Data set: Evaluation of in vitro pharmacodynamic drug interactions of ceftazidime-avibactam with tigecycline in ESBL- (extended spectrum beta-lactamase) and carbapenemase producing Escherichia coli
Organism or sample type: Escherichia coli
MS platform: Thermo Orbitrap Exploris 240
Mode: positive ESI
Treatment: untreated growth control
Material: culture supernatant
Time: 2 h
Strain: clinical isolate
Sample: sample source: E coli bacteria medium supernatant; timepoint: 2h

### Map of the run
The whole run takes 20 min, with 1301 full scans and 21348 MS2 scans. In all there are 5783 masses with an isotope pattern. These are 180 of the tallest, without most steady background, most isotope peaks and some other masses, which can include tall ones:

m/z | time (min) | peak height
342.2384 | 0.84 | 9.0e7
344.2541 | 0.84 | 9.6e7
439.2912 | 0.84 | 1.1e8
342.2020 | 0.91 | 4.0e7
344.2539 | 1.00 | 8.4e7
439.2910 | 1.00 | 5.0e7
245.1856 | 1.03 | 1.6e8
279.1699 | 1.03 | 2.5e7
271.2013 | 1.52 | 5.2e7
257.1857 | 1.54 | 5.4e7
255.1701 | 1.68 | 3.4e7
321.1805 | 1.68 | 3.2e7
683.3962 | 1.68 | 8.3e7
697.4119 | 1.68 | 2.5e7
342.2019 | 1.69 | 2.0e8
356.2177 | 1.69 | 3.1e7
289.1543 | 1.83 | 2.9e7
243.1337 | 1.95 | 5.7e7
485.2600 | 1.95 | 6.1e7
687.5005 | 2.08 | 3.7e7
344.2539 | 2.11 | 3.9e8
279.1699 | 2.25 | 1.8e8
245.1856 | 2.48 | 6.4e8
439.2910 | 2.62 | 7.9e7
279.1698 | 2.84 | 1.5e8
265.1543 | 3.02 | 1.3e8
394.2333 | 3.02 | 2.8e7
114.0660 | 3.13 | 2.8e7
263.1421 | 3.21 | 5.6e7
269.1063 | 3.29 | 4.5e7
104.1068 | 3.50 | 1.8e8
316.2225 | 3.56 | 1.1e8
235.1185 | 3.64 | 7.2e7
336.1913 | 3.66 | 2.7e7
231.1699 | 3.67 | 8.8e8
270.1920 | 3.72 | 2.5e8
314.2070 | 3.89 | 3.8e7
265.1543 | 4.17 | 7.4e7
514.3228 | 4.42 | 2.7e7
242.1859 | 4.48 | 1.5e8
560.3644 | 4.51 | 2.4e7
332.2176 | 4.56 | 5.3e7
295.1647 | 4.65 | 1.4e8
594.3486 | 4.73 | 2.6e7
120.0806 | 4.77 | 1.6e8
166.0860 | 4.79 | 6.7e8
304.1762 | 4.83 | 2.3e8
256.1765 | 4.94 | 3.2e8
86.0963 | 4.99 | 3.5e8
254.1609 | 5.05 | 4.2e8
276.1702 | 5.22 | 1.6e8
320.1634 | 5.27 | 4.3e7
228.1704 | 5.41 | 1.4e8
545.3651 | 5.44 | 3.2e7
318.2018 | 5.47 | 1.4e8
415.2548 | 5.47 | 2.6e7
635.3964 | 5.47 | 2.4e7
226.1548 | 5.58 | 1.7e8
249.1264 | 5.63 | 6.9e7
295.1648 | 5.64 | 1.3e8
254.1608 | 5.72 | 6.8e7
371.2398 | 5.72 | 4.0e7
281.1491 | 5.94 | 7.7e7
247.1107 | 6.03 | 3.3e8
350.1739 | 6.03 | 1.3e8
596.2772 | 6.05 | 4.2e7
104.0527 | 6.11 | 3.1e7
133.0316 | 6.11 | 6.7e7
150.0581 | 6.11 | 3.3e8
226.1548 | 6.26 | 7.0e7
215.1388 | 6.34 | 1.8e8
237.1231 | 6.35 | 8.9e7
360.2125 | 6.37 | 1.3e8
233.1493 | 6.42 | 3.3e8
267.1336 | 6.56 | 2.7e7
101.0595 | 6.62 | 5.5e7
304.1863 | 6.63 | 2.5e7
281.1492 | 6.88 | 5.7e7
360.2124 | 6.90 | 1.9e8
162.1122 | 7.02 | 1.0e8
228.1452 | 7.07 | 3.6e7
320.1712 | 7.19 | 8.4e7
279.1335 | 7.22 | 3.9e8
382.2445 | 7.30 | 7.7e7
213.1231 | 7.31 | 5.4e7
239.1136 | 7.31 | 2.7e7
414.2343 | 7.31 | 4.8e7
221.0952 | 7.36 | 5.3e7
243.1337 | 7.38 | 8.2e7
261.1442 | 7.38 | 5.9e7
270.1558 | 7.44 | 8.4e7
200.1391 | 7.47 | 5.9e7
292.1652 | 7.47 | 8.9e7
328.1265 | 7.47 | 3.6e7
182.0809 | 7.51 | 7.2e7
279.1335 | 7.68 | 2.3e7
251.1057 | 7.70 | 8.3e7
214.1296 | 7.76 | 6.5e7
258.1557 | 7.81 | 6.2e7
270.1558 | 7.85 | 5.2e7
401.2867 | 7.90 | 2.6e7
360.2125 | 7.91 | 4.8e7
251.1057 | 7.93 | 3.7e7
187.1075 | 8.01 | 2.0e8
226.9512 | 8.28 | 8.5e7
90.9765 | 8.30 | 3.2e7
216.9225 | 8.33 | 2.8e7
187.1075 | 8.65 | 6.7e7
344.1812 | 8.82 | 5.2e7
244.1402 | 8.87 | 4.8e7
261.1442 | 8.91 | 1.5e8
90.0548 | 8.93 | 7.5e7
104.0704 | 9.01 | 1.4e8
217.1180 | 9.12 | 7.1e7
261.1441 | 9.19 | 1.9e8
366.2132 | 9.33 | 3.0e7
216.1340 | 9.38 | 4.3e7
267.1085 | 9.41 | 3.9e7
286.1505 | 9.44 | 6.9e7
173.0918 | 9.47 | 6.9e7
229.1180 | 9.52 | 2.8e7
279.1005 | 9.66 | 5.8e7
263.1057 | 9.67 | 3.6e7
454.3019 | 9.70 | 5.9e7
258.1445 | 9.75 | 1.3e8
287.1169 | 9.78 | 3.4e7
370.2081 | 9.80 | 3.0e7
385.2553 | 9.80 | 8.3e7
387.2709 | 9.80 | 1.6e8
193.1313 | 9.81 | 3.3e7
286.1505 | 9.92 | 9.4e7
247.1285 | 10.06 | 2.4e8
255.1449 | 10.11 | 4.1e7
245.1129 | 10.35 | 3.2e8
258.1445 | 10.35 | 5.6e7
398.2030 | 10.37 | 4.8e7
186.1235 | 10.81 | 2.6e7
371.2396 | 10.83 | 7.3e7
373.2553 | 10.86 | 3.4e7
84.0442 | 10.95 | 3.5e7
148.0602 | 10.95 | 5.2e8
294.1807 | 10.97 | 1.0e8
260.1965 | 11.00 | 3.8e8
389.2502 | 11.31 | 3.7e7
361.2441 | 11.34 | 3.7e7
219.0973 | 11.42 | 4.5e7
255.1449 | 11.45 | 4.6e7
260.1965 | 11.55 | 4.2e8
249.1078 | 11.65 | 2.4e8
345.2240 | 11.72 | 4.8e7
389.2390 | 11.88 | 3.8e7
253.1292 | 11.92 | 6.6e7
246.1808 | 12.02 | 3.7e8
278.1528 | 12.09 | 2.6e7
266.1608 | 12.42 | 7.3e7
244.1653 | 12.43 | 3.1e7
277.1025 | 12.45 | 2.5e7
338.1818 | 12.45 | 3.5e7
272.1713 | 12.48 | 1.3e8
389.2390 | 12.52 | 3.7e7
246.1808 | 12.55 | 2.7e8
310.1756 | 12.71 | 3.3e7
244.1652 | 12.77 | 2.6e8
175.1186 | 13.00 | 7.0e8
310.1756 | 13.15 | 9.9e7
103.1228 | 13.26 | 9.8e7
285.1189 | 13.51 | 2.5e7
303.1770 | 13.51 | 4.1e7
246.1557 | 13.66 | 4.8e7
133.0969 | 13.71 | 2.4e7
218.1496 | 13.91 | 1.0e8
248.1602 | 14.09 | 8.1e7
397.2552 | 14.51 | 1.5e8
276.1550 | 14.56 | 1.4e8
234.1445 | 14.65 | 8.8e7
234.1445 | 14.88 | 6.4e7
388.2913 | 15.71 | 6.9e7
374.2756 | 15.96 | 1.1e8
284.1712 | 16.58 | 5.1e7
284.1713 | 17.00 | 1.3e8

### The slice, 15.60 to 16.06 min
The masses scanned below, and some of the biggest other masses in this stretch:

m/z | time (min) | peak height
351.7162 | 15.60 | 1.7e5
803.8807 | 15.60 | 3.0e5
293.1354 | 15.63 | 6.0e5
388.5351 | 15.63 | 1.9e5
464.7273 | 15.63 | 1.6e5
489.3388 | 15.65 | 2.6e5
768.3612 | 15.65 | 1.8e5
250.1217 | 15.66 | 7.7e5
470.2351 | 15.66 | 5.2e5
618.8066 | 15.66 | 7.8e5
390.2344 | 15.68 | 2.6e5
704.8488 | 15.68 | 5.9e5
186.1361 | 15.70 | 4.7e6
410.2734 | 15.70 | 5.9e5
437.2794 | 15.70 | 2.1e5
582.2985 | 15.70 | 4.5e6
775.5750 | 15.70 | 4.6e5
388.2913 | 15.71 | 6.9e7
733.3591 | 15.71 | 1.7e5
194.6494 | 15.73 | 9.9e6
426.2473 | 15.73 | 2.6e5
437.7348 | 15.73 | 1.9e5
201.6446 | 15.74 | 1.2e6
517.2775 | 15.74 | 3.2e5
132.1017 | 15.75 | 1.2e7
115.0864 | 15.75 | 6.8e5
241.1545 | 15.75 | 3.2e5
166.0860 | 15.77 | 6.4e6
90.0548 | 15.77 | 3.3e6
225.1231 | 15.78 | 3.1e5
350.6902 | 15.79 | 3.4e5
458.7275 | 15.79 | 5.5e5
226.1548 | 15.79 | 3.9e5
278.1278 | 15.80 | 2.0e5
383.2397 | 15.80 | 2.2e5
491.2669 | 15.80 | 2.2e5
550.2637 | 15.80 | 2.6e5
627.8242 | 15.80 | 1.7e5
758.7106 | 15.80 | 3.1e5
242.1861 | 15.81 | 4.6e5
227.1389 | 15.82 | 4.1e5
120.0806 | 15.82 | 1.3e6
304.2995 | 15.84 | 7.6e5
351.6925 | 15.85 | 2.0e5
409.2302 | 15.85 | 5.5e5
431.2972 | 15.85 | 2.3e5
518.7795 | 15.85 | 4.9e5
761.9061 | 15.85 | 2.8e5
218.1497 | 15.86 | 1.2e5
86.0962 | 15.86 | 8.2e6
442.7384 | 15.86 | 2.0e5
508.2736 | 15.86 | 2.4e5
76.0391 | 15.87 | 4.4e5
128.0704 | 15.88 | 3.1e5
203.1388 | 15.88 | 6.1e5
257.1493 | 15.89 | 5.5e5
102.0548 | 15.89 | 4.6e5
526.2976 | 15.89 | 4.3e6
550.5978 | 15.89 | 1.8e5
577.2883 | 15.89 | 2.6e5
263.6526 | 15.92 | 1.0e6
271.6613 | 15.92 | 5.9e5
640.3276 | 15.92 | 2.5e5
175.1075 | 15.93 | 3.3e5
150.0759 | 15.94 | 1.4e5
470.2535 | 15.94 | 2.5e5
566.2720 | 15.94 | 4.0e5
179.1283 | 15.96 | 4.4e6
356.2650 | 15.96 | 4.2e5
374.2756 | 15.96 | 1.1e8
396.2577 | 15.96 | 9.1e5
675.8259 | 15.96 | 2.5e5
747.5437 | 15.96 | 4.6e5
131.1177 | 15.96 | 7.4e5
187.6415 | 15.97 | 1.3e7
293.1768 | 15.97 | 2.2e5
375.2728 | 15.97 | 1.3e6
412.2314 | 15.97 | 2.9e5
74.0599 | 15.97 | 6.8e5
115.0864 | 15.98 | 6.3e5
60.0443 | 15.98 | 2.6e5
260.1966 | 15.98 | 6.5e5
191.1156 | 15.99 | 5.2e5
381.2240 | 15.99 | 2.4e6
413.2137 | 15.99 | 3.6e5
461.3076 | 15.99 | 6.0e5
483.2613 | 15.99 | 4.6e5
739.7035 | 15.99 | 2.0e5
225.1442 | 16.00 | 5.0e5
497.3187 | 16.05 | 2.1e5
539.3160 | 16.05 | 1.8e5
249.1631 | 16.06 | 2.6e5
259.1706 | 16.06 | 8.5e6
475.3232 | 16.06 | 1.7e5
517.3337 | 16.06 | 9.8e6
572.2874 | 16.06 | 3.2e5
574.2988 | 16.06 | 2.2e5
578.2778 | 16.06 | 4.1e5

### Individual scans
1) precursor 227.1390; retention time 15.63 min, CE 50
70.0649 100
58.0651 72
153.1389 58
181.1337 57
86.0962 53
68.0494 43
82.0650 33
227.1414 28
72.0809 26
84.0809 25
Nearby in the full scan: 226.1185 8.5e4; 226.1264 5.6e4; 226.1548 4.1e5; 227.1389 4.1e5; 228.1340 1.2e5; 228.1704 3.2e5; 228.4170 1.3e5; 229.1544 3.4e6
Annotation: Likely formula C11H18N2O3 ([M+H]+, ion C11H19N2O3+). Likely class: Carboxylic acids and derivatives.
Structure candidates for C11H18N2O3 [M+H]+, most likely first: cyclo(L-Leu-L-4-Hyp), CC(C)CC1NC(=O)C2CC(O)CN2C1=O 0.12 | CC(C)CC1NC(=O)C2C(O)CCN2C1=O 0.10 | CCC(C)C1NC(=O)C2C(O)CCN2C1=O 0.07 | CCC(C)C1NC(=O)C2CCC(O)N2C1=O 0.04 | Staphyloamide A, CCC(C)C1NC(=O)C2(O)CCCN2C1=O 0.04 | other 0.63

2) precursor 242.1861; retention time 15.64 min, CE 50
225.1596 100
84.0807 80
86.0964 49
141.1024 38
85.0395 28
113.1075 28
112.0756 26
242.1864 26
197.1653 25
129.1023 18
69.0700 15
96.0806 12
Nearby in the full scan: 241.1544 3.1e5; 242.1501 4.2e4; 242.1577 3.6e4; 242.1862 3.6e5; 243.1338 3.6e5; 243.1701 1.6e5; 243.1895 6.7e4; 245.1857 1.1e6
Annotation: The ion is C12H24N3O2+.

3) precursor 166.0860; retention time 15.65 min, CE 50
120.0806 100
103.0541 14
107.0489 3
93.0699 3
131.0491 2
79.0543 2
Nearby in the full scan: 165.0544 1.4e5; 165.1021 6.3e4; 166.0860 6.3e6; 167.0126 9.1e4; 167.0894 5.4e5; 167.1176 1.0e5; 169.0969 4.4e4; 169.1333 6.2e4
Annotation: [M+H]+ of Phenylalanine (C9H11NO2); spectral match. OC(=O)C(N)Cc1ccccc1. Belongs to Organic acids and derivatives > Carboxylic acids and derivatives.

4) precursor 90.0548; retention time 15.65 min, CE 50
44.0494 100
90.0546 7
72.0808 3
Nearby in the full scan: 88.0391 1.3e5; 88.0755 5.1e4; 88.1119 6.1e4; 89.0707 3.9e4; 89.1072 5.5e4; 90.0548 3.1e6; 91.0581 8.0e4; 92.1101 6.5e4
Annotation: The ion is C3H8NO2+.
Structure candidates for C3H7NO2 [M+H]+, most likely first: Alanine, CC(N)C(=O)O 0.11 | Sarcosine, CNCC(=O)O 0.04 | beta-Alanine, NCCC(=O)O 0.03 | other 0.82

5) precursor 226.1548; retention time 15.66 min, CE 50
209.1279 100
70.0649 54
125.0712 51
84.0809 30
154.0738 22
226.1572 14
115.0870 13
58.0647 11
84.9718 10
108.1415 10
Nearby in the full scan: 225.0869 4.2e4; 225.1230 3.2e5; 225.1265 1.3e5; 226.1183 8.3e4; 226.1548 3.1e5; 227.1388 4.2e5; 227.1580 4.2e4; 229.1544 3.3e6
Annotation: Likely formula C11H19N3O2 ([M+H]+, ion C11H20N3O2+). Likely class: Carboxylic acids and derivatives.

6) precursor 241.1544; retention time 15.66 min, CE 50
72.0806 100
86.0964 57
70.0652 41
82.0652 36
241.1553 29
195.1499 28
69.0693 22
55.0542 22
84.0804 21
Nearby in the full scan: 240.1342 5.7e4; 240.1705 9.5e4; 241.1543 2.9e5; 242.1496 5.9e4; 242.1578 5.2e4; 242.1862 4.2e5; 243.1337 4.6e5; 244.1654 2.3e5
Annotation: The ion is C12H21N2O3+. Likely class: Carboxylic acids and derivatives.

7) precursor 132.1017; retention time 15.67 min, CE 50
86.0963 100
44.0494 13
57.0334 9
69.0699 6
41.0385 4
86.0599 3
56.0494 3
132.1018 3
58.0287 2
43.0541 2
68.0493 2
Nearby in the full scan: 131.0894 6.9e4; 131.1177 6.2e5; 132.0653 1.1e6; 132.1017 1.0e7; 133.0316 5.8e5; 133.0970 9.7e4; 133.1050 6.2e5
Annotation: Tentative: Leucine (C6H13NO2, [M+H]+), CC(C)CC(N)C(=O)O, or a close isomer. Alternative with the same formula: Norleucine (CCCCC(N)C(=O)O). Compound class: Carboxylic acids and derivatives.

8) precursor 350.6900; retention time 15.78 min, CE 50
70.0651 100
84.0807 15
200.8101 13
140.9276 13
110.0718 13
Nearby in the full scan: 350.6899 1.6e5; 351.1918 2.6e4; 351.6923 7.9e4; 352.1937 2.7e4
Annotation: By mass alone: 84.0807 C5H10N+, 70.0651 C4H8N+.

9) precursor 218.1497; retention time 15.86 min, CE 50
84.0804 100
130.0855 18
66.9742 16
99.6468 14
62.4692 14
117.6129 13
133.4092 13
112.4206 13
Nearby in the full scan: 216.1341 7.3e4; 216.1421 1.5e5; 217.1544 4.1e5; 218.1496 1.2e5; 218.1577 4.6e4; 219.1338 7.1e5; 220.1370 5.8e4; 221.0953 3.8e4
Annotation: The ion is C9H20N3O3+. Likely class: Carboxylic acids and derivatives.

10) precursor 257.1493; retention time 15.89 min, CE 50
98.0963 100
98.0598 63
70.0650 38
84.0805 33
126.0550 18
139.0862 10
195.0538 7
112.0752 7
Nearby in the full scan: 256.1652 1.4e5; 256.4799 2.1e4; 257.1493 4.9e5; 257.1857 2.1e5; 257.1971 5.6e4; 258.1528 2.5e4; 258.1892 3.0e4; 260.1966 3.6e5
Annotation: Likely formula C12H20N2O4 ([M+H]+, ion C12H21N2O4+). Likely class: Carboxylic acids and derivatives.
Structure candidates for C12H20N2O4 [M+H]+, most likely first: CCC(C)C(NC(=O)CN1CCCC1=O)C(=O)O 0.10 | CC(C)CC(NC(=O)C1CCCN1C=O)C(=O)O (in silico) 0.06 | CCC(C)C(NC(=O)C1CCCN1C=O)C(=O)O (in silico) 0.05 | CC(C)CC(NC(=O)CN1CCCC1=O)C(=O)O 0.03 | other 0.76

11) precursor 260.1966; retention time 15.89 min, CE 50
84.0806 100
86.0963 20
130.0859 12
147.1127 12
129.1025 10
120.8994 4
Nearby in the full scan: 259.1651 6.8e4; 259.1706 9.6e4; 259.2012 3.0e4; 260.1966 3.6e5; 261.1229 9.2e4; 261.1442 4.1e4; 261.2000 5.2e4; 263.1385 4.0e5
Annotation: Level 2: H-Lys-Leu-OH | C12H25N3O3 | [M+H]+ | CC(C)CC(NC(=O)C(N)CCCCN)C(=O)O Alternative with the same formula: Lysyl-Isoleucine (CCC(C)C(NC(=O)C(N)CCCCN)C(=O)O). (Organic acids and derivatives / Carboxylic acids and derivatives)

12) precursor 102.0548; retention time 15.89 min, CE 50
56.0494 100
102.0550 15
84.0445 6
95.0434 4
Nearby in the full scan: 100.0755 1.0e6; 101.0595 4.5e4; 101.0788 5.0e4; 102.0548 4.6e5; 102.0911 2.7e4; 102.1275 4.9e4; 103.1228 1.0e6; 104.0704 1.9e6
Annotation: The ion is C4H8NO2+. Likely class: Carboxylic acids and derivatives. Possibly formed in the source.

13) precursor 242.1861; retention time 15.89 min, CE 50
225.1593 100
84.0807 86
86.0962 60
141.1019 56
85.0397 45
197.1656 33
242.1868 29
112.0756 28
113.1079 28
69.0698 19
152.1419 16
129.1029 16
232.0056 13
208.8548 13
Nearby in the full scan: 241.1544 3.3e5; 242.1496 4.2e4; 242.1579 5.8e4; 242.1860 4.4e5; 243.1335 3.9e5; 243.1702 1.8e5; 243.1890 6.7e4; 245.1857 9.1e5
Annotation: Likely formula C12H23N3O2 ([M+H]+, ion C12H24N3O2+).
Structure candidates for C12H23N3O2 [M+H]+, most likely first: 3-(4-aminobutyl)-6-(2-methylpropyl)piperazine-2,5-dione, CC(C)CC1NC(=O)C(CCCCN)NC1=O 0.34 | 3-(4-aminobutyl)-6-[(2S)-butan-2-yl]piperazine-2,5-dione, CCC(C)C1NC(=O)C(CCCCN)NC1=O (in silico) 0.12 | other 0.54

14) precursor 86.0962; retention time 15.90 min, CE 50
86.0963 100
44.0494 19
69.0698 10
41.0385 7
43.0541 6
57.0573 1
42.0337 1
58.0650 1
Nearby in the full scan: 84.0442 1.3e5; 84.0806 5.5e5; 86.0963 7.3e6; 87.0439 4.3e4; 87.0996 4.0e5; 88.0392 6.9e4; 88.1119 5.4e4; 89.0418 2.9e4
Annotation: The ion is C5H12N+. Possibly formed in the source.

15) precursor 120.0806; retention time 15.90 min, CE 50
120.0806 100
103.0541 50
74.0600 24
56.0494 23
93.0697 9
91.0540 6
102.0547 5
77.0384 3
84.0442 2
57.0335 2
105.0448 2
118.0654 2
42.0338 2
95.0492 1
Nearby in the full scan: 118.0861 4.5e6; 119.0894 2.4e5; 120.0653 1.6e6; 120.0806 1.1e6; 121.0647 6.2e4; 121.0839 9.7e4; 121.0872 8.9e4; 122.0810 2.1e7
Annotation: The ion is C8H10N+. Possibly formed in the source.

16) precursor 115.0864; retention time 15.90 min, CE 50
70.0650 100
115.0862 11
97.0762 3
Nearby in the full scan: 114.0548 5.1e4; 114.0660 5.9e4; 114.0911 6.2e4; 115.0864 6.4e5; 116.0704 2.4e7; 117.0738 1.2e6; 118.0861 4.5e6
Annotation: Losses from the precursor: CH3NO to 70.0650. The ion is C5H11N2O+. Likely class: Carboxylic acids and derivatives.
Structure candidates, most likely first: 3-aminopiperidin-2-one, NC1CCCNC1=O as [M+H]+ 0.27 | Ornithine, NCCCC(N)C(=O)O as [M+H-H2O]+ 0.27 | prolinamide, NC(=O)C1CCCN1 as [M+H]+ 0.07 | other 0.39

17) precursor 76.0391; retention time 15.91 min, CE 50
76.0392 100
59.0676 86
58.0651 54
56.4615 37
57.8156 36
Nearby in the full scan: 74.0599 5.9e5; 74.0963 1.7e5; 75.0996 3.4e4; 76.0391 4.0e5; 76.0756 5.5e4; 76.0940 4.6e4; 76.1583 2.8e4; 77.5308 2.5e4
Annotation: Ion formula probably C2H6NO2+. Much of the strong signal is not assigned to this ion.

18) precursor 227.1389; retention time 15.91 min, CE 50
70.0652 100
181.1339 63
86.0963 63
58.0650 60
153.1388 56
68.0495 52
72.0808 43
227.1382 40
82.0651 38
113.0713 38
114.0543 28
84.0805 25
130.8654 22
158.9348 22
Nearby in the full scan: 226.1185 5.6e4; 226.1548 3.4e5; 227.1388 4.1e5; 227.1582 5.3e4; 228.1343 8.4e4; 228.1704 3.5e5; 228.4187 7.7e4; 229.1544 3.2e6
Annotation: Likely formula C11H18N2O3 ([M+H]+, ion C11H19N2O3+). Likely class: Carboxylic acids and derivatives.
Structure candidates for C11H18N2O3 [M+H]+, most likely first: cyclo(L-Leu-L-4-Hyp), CC(C)CC1NC(=O)C2CC(O)CN2C1=O 0.12 | CC(C)CC1NC(=O)C2C(O)CCN2C1=O 0.10 | CCC(C)C1NC(=O)C2C(O)CCN2C1=O 0.07 | CCC(C)C1NC(=O)C2CCC(O)N2C1=O 0.04 | Staphyloamide A, CCC(C)C1NC(=O)C2(O)CCCN2C1=O 0.04 | other 0.63

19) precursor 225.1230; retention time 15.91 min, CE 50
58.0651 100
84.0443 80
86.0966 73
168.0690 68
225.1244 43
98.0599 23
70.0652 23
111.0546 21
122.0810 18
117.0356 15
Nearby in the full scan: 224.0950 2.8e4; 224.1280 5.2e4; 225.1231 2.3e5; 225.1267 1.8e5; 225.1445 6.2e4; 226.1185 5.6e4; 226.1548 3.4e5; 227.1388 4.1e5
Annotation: The ion is C11H17N2O3+.

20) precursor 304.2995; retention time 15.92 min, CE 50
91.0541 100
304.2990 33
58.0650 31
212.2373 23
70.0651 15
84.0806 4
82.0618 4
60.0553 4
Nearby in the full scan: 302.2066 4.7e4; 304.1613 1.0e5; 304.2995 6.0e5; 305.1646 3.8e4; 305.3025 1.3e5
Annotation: The ion is C21H38N+. Likely class: Benzene and substituted derivatives.

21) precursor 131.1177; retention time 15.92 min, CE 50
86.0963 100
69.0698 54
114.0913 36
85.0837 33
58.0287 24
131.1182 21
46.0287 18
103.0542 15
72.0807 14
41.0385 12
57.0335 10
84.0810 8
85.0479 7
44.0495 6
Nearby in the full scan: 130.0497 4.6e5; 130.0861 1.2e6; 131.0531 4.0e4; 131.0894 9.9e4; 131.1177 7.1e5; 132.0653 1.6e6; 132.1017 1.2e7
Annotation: Likely formula C6H14N2O ([M+H]+, ion C6H15N2O+). Likely class: Carboxylic acids and derivatives.
Structure candidates for C6H14N2O [M+H]+, most likely first: N-(5-aminopentyl)formamide, NCCCCCNC=O 0.45 | other 0.55

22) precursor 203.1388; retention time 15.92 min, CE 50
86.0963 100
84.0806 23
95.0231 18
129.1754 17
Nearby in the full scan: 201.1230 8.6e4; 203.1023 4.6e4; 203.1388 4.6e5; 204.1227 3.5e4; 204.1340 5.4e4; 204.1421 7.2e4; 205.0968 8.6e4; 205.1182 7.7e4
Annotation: The ion is C9H19N2O3+. Likely class: Carboxylic acids and derivatives.
Structure candidates for C9H18N2O3 [M+H]+, most likely first: Leu-ala, CC(C)CC(N)C(=O)NC(C)C(=O)O 0.10 | Ala-Leu, CC(C)CC(NC(=O)C(C)N)C(=O)O 0.04 | Ala-Ile, CCC(C)C(NC(=O)C(C)N)C(=O)O 0.04 | other 0.82

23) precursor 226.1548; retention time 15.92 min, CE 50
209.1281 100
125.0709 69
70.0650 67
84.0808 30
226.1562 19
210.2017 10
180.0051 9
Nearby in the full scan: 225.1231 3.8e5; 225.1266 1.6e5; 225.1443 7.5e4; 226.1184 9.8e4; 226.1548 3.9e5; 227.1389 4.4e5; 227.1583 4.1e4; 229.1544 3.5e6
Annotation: Likely formula C11H19N3O2 ([M+H]+, ion C11H20N3O2+). Likely class: Carboxylic acids and derivatives.

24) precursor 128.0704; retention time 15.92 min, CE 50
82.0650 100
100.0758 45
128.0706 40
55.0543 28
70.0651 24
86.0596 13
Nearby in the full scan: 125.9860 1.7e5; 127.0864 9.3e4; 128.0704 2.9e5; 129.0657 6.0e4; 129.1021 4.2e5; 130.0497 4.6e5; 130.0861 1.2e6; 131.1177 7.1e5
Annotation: Likely formula C6H9NO2 ([M+H]+, ion C6H10NO2+). Likely class: Carboxylic acids and derivatives.

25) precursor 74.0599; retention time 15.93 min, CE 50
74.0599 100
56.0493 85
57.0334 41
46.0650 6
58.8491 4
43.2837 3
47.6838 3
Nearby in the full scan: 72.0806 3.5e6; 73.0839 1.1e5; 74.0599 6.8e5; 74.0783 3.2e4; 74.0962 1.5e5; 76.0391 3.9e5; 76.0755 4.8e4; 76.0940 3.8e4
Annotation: Losses from the precursor: NH3 to 57.0334, H2O to 56.0493. Likely formula C3H7NO ([M+H]+, ion C3H8NO+).
Structure candidates for C3H7NO [M+H]+, most likely first: Aminoacetone, CC(=O)CN 0.39 | Propanamide, CCC(N)=O 0.09 | 2-aminoprop-2-en-1-ol, C=C(N)CO 0.03 | other 0.49

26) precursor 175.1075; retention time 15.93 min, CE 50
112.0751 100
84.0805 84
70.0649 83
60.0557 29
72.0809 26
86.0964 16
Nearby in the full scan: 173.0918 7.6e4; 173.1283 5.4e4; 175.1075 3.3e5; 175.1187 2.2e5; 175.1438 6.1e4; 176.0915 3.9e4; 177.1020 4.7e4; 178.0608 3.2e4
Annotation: The ion is C7H15N2O3+. Likely class: Carboxylic acids and derivatives.
Structure candidates for C7H14N2O3 [M+H]+, most likely first: N-epsilon-Formyl-L-lysine, NC(CCCCNC=O)C(=O)O 0.20 | other 0.80

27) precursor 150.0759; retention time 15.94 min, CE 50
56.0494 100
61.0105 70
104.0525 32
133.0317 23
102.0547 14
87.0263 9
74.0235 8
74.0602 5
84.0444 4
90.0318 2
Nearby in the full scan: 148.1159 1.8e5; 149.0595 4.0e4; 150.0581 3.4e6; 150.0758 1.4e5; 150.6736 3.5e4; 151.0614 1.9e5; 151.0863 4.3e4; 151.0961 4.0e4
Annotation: Likely formula C5H11NO4 ([M+H]+, ion C5H12NO4+). Much of the strong signal is not assigned to this ion. The spectrum may be mixed.

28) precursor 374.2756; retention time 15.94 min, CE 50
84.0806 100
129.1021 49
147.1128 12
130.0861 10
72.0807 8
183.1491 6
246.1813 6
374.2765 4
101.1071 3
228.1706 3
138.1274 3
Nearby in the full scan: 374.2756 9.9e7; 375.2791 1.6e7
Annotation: Tentatively lysylvalyllysine, CC(C)C(NC(=O)C(N)CCCCN)C(=O)NC(CCCCN)C(=O)O or a related isomer (C17H35N5O4, [M+H]+). Likely class: Polypeptides.

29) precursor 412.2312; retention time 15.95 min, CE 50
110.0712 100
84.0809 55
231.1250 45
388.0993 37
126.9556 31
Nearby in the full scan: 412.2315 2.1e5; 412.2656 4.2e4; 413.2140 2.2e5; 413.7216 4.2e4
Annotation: Appears at about the same time as scan 28, and the two masses fit one molecule, C17H35N5O4, as [M+H]+ there and [M+K]+ here. Tentatively lysylvalyllysine, CC(C)C(NC(=O)C(N)CCCCN)C(=O)NC(CCCCN)C(=O)O or a related isomer (C17H35N5O4, [M+K]+). Likely class: Polypeptides. Another ion of the same compound would help confirm this.

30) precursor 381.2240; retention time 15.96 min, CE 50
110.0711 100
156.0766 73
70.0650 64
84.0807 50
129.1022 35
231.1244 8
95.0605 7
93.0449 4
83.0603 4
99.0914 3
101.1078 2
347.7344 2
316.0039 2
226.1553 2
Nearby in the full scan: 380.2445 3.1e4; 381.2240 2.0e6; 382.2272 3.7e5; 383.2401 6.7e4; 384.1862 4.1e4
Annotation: Tentatively NCCCCC(NC(=O)C1CCCN1)C(=O)NC(Cc1cnc[nH]1)C(=O)O or a related isomer (C17H28N6O4, [M+H]+). Likely class: Polypeptides.

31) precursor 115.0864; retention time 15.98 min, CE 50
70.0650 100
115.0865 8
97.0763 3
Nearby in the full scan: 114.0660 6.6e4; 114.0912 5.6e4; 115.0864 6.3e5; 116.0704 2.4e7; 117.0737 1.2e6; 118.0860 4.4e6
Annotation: Losses from the precursor: CH3NO to 70.0650. The ion is C5H11N2O+. Likely class: Carboxylic acids and derivatives.
Structure candidates, most likely first: 3-aminopiperidin-2-one, NC1CCCNC1=O as [M+H]+ 0.27 | Ornithine, NCCCC(N)C(=O)O as [M+H-H2O]+ 0.27 | prolinamide, NC(=O)C1CCCN1 as [M+H]+ 0.07 | other 0.39

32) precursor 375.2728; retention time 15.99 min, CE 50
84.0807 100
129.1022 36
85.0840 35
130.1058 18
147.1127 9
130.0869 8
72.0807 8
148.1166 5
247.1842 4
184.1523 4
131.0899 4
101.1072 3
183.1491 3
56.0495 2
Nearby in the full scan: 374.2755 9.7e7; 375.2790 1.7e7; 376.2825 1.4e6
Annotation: By mass alone: 147.1127 C6H15N2O2+, 129.1022 C6H13N2O+, 84.0807 C5H10N+, 72.0807 C4H10N+. The spectrum may be mixed.

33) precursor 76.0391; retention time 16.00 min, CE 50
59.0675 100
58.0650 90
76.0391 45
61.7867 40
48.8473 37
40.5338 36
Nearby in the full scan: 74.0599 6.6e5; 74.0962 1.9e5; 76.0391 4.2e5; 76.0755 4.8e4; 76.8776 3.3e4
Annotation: Ion formula probably C2H6NO2+. Much of the strong signal is not assigned to this ion.

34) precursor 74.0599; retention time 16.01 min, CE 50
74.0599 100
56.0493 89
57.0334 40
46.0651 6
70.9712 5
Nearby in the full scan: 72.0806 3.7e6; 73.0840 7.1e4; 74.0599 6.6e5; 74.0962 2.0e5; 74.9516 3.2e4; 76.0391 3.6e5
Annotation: Losses from the precursor: NH3 to 57.0334, H2O to 56.0493. Likely formula C3H7NO ([M+H]+, ion C3H8NO+).
Structure candidates for C3H7NO [M+H]+, most likely first: Propanamide, CCC(N)=O 0.08 | 2-aminoprop-2-en-1-ol, C=C(N)CO 0.08 | N-Methylacetamide, CNC(C)=O 0.08 | Aminoacetone, CC(=O)CN 0.08 | 3-aminoprop-2-en-1-ol, NC=CCO 0.07 | other 0.61

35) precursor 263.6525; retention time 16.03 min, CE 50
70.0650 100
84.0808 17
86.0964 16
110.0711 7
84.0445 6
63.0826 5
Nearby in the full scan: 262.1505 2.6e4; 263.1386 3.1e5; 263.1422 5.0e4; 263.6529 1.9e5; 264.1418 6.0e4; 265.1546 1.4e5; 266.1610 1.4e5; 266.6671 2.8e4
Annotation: Unassigned.

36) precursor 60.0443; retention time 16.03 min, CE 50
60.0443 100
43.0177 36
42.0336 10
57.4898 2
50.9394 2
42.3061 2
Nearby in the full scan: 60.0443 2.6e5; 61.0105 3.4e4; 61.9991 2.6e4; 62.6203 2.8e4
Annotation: Losses from the precursor: NH3 to 43.0177, H2O to 42.0336. The ion is C2H6NO+. Possibly formed in the source.

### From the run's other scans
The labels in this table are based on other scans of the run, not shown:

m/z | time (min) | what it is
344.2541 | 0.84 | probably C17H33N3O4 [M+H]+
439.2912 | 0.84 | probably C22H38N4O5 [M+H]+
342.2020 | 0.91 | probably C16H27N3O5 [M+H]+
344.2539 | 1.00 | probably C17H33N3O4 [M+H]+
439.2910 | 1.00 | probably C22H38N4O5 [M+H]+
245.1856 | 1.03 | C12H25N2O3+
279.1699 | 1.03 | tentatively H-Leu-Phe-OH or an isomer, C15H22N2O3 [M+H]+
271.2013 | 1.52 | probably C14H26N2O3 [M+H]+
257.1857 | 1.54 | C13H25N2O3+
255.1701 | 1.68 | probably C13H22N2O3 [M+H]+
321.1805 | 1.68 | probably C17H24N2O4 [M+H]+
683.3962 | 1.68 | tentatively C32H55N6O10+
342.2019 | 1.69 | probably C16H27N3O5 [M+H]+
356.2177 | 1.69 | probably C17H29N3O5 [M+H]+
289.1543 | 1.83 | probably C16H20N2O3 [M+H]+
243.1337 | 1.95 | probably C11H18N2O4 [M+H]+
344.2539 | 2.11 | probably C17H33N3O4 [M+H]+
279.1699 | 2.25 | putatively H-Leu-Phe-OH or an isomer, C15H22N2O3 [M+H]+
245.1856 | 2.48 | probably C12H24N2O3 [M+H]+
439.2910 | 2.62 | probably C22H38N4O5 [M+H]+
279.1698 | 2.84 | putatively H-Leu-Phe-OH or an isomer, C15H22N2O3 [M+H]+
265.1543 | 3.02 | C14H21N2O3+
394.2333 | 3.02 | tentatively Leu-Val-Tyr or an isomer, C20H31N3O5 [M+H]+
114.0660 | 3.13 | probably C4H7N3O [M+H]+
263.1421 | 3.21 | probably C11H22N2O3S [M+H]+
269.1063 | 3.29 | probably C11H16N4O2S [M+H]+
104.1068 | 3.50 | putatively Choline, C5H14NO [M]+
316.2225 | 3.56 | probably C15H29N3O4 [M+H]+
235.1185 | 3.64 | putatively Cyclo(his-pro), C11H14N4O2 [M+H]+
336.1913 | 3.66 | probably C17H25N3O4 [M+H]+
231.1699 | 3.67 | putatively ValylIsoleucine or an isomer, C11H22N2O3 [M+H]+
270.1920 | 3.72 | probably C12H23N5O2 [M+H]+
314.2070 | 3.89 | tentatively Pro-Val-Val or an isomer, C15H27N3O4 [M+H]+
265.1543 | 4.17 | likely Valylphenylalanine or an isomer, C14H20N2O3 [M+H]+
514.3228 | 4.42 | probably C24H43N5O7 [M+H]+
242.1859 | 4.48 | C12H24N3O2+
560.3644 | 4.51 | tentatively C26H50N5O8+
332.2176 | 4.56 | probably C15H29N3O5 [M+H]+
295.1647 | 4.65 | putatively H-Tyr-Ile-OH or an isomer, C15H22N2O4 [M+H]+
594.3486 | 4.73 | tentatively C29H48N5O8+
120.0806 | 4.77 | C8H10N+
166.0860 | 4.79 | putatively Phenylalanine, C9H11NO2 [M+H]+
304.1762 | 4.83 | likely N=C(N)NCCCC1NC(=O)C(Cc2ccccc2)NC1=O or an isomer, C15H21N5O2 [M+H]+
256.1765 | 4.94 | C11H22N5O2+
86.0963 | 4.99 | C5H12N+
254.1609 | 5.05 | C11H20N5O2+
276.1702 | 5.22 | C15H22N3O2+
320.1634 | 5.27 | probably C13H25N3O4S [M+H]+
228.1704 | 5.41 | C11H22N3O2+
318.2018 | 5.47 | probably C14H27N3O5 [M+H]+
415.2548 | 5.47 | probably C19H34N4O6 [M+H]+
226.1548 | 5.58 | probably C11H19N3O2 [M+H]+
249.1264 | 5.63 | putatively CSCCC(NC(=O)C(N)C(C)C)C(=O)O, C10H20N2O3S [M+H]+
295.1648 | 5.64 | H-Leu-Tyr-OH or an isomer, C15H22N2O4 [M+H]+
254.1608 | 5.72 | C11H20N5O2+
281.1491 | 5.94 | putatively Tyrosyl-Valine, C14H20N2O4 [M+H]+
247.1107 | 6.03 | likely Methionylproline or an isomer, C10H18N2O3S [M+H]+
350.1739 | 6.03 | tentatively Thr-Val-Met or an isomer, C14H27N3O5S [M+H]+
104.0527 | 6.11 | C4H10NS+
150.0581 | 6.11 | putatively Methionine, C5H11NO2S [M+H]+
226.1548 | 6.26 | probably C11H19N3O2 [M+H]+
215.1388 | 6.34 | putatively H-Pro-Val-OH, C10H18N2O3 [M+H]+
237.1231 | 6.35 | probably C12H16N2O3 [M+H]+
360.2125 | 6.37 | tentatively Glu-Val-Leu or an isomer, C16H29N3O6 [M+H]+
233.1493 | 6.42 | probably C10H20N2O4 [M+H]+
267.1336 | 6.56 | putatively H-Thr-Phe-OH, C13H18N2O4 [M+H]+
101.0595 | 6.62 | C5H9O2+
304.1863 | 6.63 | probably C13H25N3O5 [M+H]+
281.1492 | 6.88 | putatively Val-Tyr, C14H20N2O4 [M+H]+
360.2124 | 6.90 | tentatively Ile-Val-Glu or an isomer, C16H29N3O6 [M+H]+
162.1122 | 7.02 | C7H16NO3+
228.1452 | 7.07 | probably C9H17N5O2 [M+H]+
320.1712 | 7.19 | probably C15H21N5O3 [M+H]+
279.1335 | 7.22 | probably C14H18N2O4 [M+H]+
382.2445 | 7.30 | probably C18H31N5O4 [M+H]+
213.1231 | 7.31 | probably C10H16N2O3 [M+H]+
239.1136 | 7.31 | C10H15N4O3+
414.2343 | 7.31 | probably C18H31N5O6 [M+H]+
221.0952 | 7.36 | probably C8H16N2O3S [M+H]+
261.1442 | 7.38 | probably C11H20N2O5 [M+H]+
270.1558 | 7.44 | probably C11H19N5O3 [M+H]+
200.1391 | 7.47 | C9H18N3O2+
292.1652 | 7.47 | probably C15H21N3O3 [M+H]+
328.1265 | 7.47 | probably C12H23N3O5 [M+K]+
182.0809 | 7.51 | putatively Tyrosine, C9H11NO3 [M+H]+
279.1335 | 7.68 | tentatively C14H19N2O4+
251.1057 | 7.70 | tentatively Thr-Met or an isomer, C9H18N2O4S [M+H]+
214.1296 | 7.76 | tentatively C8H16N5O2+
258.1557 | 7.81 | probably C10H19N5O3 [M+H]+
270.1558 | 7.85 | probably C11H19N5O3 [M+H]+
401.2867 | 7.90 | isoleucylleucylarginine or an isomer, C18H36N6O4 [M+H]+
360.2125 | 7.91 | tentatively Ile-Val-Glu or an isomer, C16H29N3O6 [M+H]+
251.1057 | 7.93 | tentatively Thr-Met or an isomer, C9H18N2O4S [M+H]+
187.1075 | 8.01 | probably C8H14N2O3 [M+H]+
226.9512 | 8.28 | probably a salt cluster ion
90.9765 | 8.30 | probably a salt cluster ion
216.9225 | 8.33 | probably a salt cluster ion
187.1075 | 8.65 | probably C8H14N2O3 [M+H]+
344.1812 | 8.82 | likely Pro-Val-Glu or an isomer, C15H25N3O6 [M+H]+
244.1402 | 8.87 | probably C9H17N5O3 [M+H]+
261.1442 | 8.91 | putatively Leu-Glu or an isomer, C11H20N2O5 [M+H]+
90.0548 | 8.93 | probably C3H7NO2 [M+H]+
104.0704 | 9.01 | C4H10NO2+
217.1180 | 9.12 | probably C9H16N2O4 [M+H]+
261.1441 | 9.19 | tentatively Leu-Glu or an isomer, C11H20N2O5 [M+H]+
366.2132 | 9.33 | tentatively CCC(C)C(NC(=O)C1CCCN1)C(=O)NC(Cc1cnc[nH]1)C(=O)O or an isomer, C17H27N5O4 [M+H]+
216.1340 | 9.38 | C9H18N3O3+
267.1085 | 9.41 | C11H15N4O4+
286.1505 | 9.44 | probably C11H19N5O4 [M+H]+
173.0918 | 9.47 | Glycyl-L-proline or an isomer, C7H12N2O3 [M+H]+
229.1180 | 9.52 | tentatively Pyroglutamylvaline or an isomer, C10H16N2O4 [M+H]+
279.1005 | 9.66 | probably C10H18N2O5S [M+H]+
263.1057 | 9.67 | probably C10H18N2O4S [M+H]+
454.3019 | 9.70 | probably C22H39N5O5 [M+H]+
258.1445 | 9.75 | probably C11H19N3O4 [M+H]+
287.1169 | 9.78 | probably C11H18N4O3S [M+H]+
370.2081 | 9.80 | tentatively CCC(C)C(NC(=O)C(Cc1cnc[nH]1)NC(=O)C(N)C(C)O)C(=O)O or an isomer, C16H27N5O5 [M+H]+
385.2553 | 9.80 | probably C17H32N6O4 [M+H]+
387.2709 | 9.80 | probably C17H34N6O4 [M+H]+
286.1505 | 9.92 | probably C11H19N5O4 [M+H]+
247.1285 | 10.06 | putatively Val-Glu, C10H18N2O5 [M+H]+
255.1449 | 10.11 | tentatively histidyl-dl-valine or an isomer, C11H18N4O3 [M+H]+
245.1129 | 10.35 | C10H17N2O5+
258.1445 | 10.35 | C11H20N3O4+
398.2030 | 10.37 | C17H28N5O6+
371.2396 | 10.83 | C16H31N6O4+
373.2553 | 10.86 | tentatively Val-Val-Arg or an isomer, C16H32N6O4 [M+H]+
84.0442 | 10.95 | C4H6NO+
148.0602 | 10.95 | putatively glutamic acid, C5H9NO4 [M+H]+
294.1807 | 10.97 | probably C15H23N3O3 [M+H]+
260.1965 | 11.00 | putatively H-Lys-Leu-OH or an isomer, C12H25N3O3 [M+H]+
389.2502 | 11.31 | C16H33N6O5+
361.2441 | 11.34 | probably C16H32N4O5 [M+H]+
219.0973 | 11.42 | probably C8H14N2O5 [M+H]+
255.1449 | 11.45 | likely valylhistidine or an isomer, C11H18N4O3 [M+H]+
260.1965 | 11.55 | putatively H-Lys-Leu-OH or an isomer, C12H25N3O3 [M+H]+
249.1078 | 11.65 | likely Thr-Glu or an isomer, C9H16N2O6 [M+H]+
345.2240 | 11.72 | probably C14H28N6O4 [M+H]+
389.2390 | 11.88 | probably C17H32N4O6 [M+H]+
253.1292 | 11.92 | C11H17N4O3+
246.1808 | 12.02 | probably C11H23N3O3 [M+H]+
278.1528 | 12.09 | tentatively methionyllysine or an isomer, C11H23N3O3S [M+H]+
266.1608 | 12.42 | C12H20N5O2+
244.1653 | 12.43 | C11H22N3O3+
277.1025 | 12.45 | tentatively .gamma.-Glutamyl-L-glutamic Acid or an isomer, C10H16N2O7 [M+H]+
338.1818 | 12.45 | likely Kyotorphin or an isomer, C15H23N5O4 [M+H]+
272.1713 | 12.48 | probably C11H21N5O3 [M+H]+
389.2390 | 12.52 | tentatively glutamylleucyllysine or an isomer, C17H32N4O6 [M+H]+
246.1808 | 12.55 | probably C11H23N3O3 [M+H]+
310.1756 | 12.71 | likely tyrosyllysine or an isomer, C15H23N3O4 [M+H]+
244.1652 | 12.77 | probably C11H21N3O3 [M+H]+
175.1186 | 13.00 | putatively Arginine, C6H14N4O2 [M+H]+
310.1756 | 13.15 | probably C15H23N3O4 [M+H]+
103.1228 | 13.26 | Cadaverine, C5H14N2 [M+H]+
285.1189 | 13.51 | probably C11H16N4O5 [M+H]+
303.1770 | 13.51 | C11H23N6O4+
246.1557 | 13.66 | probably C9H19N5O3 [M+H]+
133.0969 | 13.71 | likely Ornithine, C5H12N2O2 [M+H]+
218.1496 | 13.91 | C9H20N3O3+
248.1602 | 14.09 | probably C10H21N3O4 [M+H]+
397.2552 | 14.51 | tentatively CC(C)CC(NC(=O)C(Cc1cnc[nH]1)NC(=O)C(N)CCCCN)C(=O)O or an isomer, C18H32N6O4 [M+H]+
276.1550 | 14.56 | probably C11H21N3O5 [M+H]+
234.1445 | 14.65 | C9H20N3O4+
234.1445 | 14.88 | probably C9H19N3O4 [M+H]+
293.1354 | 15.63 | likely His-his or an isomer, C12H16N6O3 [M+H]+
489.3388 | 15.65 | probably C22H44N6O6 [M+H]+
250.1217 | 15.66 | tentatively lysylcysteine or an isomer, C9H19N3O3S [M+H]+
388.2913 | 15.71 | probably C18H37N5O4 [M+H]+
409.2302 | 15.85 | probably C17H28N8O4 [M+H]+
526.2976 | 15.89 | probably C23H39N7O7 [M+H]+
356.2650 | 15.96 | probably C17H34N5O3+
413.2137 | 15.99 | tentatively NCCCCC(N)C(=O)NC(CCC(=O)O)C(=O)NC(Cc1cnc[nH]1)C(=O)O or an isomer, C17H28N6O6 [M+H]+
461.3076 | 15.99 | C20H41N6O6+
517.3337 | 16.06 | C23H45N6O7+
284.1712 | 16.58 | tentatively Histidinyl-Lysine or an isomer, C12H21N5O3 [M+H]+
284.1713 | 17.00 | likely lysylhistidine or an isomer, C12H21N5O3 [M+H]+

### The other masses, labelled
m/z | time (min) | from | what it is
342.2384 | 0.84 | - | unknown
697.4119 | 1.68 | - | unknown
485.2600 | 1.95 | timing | probably [2M+H]+ of the molecule that gives 243.1337 (C11H18N2O4)
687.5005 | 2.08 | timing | probably [2M+H]+ of the molecule that gives 344.2539 (C17H33N3O4)
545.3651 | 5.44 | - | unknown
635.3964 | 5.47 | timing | probably [2M+H]+ of the molecule that gives 318.2018 (C14H27N3O5)
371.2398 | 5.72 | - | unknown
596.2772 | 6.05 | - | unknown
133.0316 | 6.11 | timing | probably [M+H-NH3]+ of the molecule that gives 150.0581 (putatively Methionine)
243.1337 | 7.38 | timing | probably [M+H-H2O]+ of the molecule that gives 261.1442 (C11H20N2O5)
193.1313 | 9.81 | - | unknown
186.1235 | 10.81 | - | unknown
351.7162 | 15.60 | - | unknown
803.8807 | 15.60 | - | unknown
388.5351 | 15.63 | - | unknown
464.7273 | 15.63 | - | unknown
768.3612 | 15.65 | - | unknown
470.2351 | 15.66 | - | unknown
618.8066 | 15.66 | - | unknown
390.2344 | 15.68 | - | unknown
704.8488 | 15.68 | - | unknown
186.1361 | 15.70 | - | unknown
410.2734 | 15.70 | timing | probably [M+Na]+ of the molecule that gives 388.2913 (C18H37N5O4)
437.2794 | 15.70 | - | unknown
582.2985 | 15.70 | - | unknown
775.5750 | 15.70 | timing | probably [2M+H]+ of the molecule that gives 388.2913 (C18H37N5O4)
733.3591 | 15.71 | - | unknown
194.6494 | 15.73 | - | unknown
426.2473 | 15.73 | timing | probably [M+K]+ of the molecule that gives 388.2913 (C18H37N5O4)
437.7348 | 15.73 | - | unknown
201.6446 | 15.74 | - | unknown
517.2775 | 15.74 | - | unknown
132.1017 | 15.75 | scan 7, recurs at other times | tentatively Leucine or an isomer, C6H13NO2 [M+H]+ (perhaps background, or a peak's tail)
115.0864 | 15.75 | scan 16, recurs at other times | C5H11N2O+ (perhaps background, or a peak's tail)
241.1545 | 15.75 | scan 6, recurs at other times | C12H21N2O3+ (perhaps background, or a peak's tail)
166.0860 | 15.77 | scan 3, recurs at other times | putatively Phenylalanine, C9H11NO2 [M+H]+ (perhaps background, or a peak's tail)
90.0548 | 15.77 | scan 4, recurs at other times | C3H8NO2+ (perhaps background, or a peak's tail)
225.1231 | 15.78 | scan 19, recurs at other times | C11H17N2O3+ (perhaps background, or a peak's tail)
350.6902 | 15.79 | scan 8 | unknown
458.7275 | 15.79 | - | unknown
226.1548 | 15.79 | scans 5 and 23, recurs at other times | probably C11H19N3O2 [M+H]+ (perhaps background, or a peak's tail)
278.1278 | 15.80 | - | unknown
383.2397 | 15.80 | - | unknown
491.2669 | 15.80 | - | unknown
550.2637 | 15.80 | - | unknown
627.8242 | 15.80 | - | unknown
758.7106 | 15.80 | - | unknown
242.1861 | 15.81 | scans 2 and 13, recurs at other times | probably C12H23N3O2 [M+H]+ (perhaps background, or a peak's tail)
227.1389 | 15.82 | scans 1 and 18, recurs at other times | probably C11H18N2O3 [M+H]+ (perhaps background, or a peak's tail)
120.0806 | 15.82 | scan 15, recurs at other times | C8H10N+ (perhaps background, or a peak's tail)
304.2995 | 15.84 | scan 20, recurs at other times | C21H38N+ (perhaps background, or a peak's tail)
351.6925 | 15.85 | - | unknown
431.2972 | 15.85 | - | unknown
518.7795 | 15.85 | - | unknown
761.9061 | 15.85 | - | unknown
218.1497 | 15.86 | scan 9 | C9H20N3O3+
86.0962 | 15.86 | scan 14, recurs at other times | C5H12N+ (perhaps background, or a peak's tail)
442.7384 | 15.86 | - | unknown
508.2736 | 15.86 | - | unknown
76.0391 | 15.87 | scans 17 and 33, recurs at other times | tentatively C2H6NO2+ (the spectrum may be mixed) (perhaps background, or a peak's tail)
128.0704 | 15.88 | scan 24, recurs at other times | probably C6H9NO2 [M+H]+ (perhaps background, or a peak's tail)
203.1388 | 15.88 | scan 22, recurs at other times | C9H19N2O3+ (perhaps background, or a peak's tail)
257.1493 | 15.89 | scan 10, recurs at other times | probably C12H20N2O4 [M+H]+ (perhaps background, or a peak's tail)
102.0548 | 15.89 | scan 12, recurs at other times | C4H8NO2+ (perhaps background, or a peak's tail)
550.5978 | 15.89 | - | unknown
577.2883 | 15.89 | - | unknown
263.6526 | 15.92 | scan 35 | unknown
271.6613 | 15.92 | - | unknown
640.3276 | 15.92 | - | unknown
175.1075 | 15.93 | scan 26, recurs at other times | C7H15N2O3+ (perhaps background, or a peak's tail)
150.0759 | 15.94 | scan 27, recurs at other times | probably C5H11NO4 [M+H]+ (the spectrum may be mixed) (perhaps background, or a peak's tail)
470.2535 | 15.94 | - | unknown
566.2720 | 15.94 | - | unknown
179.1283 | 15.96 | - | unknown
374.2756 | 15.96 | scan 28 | tentatively lysylvalyllysine or an isomer, C17H35N5O4 [M+H]+
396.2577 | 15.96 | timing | probably [M+Na]+ of the molecule that gives 374.2756 (tentatively lysylvalyllysine or an isomer)
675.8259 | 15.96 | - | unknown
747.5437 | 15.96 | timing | probably [2M+H]+ of the molecule that gives 374.2756 (tentatively lysylvalyllysine or an isomer)
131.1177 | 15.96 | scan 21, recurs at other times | probably C6H14N2O [M+H]+ (perhaps background, or a peak's tail)
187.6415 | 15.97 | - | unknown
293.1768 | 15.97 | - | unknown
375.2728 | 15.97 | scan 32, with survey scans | probably an isotope peak of 374.2756
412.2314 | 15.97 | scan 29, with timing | probably [M+K]+ of the molecule that gives 374.2756 (tentatively lysylvalyllysine or an isomer)
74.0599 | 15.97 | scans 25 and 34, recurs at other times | probably C3H7NO [M+H]+ (perhaps background, or a peak's tail)
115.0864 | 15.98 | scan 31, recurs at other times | C5H11N2O+ (perhaps background, or a peak's tail)
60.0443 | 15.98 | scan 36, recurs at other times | C2H6NO+ (perhaps background, or a peak's tail)
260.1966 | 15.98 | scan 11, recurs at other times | putatively H-Lys-Leu-OH or an isomer, C12H25N3O3 [M+H]+ (perhaps background, or a peak's tail)
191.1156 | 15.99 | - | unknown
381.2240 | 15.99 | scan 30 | tentatively NCCCCC(NC(=O)C1CCCN1)C(=O)NC(Cc1cnc[nH]1)C(=O)O or an isomer, C17H28N6O4 [M+H]+
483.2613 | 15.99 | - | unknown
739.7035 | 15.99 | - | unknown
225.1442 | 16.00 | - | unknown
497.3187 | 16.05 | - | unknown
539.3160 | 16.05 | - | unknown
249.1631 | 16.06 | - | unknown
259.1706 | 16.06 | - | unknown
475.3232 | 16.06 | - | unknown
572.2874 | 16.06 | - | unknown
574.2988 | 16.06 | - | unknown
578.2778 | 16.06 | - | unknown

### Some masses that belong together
- At 1.95 min, 2 masses probably come from one molecule, C11H18N2O4: 243.1337 [M+H]+ and 485.2600 [2M+H]+.
- At 2.11 min, 2 masses probably come from one molecule, C17H33N3O4: 344.2539 [M+H]+ and 687.5005 [2M+H]+.
- At 5.47 min, 2 masses probably come from one molecule, C14H27N3O5: 318.2018 [M+H]+ and 635.3964 [2M+H]+.
- At 6.11 min, 2 masses probably come from one molecule, putatively Methionine (C5H11NO2S): 150.0581 [M+H]+ and 133.0316 [M+H-NH3]+.
- At 7.38 min, 2 masses probably come from one molecule, C11H20N2O5: 261.1442 [M+H]+ and 243.1337 [M+H-H2O]+.
- At 15.71 min, 4 masses probably come from one molecule, C18H37N5O4: 388.2913 [M+H]+, 410.2734 [M+Na]+, 426.2473 [M+K]+ and 775.5750 [2M+H]+.
- At 15.96 min, 4 masses probably come from one molecule, tentatively lysylvalyllysine or an isomer (C17H35N5O4): 374.2756 [M+H]+, 396.2577 [M+Na]+, 412.2314 [M+K]+ and 747.5437 [2M+H]+.